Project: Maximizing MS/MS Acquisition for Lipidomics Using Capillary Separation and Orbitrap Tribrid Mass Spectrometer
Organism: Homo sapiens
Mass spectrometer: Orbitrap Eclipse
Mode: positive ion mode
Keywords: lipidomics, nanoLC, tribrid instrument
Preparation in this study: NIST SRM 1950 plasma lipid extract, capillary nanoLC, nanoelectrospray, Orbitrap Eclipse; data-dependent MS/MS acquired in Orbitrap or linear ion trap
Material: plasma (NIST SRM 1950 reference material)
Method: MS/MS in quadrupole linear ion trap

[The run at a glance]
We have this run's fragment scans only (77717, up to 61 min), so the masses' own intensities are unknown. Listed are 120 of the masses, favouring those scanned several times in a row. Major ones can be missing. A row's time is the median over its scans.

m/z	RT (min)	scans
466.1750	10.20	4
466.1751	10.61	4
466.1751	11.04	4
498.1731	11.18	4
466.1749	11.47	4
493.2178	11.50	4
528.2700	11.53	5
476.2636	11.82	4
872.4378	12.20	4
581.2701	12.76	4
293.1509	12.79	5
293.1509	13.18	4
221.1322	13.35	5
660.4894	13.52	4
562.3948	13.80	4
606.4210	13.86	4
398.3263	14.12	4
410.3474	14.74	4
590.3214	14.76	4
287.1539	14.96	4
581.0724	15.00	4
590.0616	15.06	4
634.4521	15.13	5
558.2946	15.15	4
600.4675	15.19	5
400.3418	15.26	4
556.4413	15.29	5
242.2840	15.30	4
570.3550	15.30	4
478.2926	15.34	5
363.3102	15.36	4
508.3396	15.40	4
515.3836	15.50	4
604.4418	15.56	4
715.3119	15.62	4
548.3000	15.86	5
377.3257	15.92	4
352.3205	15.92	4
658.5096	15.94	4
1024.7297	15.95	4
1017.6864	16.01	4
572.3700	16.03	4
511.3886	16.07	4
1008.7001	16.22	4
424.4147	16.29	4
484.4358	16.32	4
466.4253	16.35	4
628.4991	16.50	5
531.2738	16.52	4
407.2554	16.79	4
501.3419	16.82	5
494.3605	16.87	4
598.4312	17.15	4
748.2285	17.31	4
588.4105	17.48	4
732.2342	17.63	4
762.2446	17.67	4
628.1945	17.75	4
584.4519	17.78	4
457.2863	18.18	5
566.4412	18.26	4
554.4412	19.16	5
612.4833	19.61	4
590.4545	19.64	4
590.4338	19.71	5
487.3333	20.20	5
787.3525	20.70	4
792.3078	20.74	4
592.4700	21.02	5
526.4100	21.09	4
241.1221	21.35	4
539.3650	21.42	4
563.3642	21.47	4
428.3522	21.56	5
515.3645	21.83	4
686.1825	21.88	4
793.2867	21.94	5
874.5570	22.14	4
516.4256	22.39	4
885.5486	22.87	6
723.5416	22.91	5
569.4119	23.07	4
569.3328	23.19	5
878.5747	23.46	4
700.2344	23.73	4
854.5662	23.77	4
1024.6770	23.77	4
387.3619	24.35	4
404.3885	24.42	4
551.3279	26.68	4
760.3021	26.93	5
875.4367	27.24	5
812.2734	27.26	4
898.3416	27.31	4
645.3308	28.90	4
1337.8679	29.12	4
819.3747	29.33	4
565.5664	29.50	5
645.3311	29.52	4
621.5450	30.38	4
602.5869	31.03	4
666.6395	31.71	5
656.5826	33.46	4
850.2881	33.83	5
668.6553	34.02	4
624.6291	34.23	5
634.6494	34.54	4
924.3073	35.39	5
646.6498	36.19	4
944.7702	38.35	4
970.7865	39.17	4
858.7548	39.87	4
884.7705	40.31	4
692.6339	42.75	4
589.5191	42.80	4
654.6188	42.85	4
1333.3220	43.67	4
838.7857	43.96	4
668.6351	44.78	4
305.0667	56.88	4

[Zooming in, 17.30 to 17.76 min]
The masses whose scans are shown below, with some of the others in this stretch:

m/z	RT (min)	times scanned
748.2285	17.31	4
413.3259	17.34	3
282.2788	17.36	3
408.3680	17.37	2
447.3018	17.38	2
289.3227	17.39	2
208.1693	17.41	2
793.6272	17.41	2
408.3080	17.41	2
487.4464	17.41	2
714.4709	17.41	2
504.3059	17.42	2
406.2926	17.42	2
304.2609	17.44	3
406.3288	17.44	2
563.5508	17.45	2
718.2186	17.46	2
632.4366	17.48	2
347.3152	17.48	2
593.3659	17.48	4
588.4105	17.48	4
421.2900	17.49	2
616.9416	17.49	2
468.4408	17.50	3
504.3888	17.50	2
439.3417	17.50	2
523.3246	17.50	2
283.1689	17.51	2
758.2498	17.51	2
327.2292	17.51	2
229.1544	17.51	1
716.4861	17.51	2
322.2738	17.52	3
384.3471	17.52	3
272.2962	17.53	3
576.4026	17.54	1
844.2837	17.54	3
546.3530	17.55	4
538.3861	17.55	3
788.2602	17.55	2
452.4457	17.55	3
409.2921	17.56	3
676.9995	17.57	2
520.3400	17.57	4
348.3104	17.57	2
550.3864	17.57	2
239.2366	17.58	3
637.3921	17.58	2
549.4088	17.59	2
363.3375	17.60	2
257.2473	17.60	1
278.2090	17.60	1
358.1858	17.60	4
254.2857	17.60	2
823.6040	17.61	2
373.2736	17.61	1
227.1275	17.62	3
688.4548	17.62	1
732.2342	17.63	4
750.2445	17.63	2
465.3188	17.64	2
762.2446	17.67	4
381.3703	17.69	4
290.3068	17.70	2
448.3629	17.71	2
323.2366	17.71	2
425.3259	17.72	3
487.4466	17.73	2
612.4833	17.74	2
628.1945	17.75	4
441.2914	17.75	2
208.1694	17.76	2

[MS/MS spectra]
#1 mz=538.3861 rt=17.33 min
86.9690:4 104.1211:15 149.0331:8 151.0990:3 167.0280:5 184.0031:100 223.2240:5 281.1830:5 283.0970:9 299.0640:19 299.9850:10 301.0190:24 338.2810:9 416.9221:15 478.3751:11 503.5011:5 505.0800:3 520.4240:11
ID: Ranked ion formulas (unconfirmed): C27H57NO7P+ 0.10. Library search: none.

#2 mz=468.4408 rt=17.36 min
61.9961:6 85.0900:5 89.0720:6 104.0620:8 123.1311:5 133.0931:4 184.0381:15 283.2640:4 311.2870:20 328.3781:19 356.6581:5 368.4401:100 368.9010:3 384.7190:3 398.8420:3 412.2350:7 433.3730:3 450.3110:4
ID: Best ion formula, uncertain: C29H58NO3+. This scan alone may not settle the call.

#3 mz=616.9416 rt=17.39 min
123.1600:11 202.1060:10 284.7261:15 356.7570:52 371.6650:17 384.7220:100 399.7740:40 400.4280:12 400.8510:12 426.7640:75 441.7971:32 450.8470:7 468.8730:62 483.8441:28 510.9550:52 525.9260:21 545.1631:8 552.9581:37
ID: Likely inorganic or metal-containing ion.

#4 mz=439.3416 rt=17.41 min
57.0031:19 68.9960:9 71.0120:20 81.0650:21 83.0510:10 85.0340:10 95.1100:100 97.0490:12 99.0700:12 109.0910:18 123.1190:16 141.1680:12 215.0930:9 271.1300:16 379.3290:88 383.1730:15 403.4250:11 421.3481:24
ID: No confident formula. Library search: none.

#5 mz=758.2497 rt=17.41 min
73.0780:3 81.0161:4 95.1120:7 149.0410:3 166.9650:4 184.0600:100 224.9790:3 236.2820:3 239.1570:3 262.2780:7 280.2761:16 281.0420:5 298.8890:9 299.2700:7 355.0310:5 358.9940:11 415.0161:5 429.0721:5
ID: Best ion formula, uncertain: C33H44NO19+.
Annotated peaks:
184.0600: C8H10NO4+

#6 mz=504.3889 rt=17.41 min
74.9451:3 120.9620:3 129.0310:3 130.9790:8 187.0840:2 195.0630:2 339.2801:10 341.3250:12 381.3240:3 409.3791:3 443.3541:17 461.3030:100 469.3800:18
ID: Ion formula C27H54NO7+; adduct and structure open. This scan alone may not settle the call. Some main peaks are unassigned, so the spectrum may be mixed.

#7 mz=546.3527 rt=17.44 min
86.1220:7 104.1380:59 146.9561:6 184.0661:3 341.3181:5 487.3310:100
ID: Ion formula C26H54NNaO7P+; adduct and structure open. This scan alone may not settle the call. Some main peaks are unassigned, so the spectrum may be mixed.

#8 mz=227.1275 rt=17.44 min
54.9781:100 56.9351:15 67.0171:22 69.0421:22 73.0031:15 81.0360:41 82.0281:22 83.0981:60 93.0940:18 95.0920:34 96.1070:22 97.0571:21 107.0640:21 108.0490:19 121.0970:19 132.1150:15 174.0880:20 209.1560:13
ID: Best ion formula, uncertain: C12H19O4+. This scan alone may not settle the call. Some main peaks are unassigned, so the spectrum may be mixed.

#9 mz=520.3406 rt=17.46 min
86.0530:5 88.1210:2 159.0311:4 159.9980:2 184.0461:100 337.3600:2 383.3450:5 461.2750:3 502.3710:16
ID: Best ion formula, uncertain: C26H51NO7P+. This scan alone may not settle the call.

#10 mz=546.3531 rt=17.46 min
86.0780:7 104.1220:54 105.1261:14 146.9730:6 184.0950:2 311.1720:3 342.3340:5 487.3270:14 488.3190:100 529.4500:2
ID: Ion formula C26H54NNaO7P+; adduct and structure open. This scan alone may not settle the call.

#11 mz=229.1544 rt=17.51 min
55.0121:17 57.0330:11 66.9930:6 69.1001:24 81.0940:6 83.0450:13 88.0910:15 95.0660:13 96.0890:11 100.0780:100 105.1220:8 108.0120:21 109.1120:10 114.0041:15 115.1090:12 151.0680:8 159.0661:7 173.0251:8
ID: No confident formula. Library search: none.

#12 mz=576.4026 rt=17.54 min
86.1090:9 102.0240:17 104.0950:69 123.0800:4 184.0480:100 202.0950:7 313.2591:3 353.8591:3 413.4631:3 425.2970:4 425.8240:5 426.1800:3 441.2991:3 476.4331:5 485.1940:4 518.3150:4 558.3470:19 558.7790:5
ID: Best ion formula, uncertain: C30H59NO7P+.

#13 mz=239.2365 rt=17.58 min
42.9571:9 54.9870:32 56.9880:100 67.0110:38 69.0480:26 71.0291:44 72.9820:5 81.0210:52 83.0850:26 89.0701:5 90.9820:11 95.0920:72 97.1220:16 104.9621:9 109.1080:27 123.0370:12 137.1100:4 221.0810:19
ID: Best ion formula, uncertain: C16H31O+. This scan alone may not settle the call. Some main peaks are unassigned, so the spectrum may be mixed.

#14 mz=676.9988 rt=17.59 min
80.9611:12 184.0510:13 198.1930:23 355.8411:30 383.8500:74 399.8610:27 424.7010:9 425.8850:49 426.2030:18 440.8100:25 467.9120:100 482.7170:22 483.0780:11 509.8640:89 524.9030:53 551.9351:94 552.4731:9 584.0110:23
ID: Likely inorganic or metal-containing ion.

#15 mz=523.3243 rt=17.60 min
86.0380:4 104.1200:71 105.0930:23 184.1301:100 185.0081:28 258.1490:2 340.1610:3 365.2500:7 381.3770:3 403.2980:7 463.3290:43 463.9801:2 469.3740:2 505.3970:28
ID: Ion formula C27H48NaO8+; adduct and structure open. This scan alone may not settle the call. Some main peaks are unassigned, so the spectrum may be mixed.

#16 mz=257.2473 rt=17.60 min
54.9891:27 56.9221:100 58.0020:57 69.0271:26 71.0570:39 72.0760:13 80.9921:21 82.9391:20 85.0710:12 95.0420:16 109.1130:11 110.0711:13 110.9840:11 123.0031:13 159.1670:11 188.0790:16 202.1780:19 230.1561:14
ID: Best ion formula, uncertain: C16H33O2+. Another ion of the same compound would help confirm this. Some main peaks are unassigned, so the spectrum may be mixed.

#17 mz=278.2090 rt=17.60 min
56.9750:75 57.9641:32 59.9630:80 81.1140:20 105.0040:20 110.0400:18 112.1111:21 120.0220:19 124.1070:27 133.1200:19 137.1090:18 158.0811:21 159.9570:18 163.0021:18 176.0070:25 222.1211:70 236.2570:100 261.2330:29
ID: No confident formula. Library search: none.

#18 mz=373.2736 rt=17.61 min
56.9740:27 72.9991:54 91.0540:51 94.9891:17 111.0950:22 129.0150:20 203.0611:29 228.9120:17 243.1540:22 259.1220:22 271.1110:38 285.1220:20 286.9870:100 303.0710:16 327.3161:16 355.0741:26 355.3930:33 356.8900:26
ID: No confident formula. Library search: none.

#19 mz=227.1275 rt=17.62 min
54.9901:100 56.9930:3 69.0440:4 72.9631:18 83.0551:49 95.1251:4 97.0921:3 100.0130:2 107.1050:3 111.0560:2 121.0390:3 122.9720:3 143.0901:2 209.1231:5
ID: Best ion formula, uncertain: C12H19O4+. This scan alone may not settle the call. Some main peaks are unassigned, so the spectrum may be mixed.

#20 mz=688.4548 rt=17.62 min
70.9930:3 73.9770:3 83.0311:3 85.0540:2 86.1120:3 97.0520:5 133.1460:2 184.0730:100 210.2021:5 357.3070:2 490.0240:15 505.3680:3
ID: Best ion formula, uncertain: C36H67NO9P+. Class: Glycerophospholipids.
Annotated peaks:
184.0730: C5H15NO4P+

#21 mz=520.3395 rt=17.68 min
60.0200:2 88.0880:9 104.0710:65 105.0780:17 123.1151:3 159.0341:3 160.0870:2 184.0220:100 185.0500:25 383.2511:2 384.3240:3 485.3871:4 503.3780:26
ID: Ion formula C26H51NO7P+; adduct and structure open. This scan alone may not settle the call. Some main peaks are unassigned, so the spectrum may be mixed.

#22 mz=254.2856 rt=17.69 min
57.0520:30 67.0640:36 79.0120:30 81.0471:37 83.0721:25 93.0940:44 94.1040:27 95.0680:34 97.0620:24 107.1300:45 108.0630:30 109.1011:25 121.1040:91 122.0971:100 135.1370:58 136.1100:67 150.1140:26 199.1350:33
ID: No confident formula. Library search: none.

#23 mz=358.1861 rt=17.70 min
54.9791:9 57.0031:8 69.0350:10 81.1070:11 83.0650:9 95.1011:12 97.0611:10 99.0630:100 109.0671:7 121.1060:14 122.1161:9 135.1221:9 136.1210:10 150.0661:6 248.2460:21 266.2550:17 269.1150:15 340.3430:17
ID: Best ion formula, uncertain: C17H28NO7+. This scan alone may not settle the call. Some main peaks are unassigned, so the spectrum may be mixed.

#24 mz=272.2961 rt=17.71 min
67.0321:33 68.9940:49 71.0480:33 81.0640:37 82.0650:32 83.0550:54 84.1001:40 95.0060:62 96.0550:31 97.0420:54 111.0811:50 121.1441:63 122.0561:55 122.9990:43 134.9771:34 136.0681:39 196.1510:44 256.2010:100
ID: No confident formula. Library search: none.

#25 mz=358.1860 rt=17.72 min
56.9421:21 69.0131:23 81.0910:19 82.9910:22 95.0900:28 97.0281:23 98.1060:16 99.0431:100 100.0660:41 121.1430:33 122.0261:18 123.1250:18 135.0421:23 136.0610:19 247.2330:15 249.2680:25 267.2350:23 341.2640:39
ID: Best ion formula, uncertain: C17H28NO7+. Some main peaks are unassigned, so the spectrum may be mixed.

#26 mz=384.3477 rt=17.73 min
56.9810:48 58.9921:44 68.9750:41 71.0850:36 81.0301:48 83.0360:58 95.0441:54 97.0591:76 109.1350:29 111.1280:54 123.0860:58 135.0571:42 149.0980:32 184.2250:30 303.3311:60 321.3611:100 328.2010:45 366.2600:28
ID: Ion formula C23H46NO3+; adduct and structure open. This scan alone may not settle the call. Some main peaks are unassigned, so the spectrum may be mixed.

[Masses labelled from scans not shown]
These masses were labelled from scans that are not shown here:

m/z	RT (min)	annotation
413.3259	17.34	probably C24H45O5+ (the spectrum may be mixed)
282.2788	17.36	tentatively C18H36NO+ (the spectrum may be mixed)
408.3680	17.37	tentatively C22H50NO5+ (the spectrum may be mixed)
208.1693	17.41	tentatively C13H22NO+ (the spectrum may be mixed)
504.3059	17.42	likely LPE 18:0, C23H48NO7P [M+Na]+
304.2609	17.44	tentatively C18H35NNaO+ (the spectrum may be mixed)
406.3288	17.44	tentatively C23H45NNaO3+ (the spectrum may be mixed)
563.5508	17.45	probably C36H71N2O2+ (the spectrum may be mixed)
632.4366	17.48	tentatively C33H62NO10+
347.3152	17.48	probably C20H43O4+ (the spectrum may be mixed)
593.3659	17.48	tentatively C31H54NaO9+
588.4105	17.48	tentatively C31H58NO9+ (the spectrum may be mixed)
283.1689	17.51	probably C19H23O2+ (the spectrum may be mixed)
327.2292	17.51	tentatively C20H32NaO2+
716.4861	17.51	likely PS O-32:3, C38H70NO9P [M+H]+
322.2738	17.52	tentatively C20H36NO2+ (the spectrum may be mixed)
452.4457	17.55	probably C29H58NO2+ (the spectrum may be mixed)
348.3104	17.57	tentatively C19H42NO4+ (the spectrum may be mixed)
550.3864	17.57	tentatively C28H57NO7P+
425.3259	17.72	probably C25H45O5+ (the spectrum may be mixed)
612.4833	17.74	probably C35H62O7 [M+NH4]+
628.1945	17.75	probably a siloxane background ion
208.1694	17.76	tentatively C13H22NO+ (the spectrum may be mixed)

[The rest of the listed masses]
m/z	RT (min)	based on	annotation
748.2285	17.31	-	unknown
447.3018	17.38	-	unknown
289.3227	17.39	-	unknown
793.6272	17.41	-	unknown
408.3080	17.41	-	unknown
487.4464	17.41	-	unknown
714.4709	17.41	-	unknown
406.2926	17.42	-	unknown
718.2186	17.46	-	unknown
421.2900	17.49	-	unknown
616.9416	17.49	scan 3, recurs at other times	probably an inorganic or metal-containing ion (perhaps background, or a peak's tail)
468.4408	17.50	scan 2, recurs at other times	tentatively C29H58NO3+ (perhaps background, or a peak's tail)
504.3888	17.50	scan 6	probably C27H54NO7+ (the spectrum may be mixed)
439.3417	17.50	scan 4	unknown
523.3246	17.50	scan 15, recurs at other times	probably C27H48NaO8+ (the spectrum may be mixed) (perhaps background, or a peak's tail)
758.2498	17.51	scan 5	tentatively C33H44NO19+
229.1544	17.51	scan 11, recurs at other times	unknown (perhaps background, or a peak's tail)
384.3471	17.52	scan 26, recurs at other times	probably C23H46NO3+ (the spectrum may be mixed) (perhaps background, or a peak's tail)
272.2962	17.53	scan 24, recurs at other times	unknown (perhaps background, or a peak's tail)
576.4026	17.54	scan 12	tentatively C30H59NO7P+
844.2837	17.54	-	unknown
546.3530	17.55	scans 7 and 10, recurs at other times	probably C26H54NNaO7P+ (the spectrum may be mixed) (perhaps background, or a peak's tail)
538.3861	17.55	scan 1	unknown
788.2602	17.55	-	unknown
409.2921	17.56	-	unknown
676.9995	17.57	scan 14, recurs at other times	probably an inorganic or metal-containing ion (perhaps background, or a peak's tail)
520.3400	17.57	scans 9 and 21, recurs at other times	tentatively C26H51NO7P+ (perhaps background, or a peak's tail)
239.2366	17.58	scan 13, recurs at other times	tentatively C16H31O+ (the spectrum may be mixed) (perhaps background, or a peak's tail)
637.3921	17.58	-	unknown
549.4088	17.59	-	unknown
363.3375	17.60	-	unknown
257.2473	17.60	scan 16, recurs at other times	tentatively C16H33O2+ (the spectrum may be mixed) (perhaps background, or a peak's tail)
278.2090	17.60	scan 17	unknown
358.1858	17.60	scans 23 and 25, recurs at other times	tentatively C17H28NO7+ (the spectrum may be mixed) (perhaps background, or a peak's tail)
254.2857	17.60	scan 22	unknown
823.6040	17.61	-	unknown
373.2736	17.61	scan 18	unknown
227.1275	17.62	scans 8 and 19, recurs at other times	tentatively C12H19O4+ (the spectrum may be mixed) (perhaps background, or a peak's tail)
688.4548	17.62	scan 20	tentatively C36H67NO9P+
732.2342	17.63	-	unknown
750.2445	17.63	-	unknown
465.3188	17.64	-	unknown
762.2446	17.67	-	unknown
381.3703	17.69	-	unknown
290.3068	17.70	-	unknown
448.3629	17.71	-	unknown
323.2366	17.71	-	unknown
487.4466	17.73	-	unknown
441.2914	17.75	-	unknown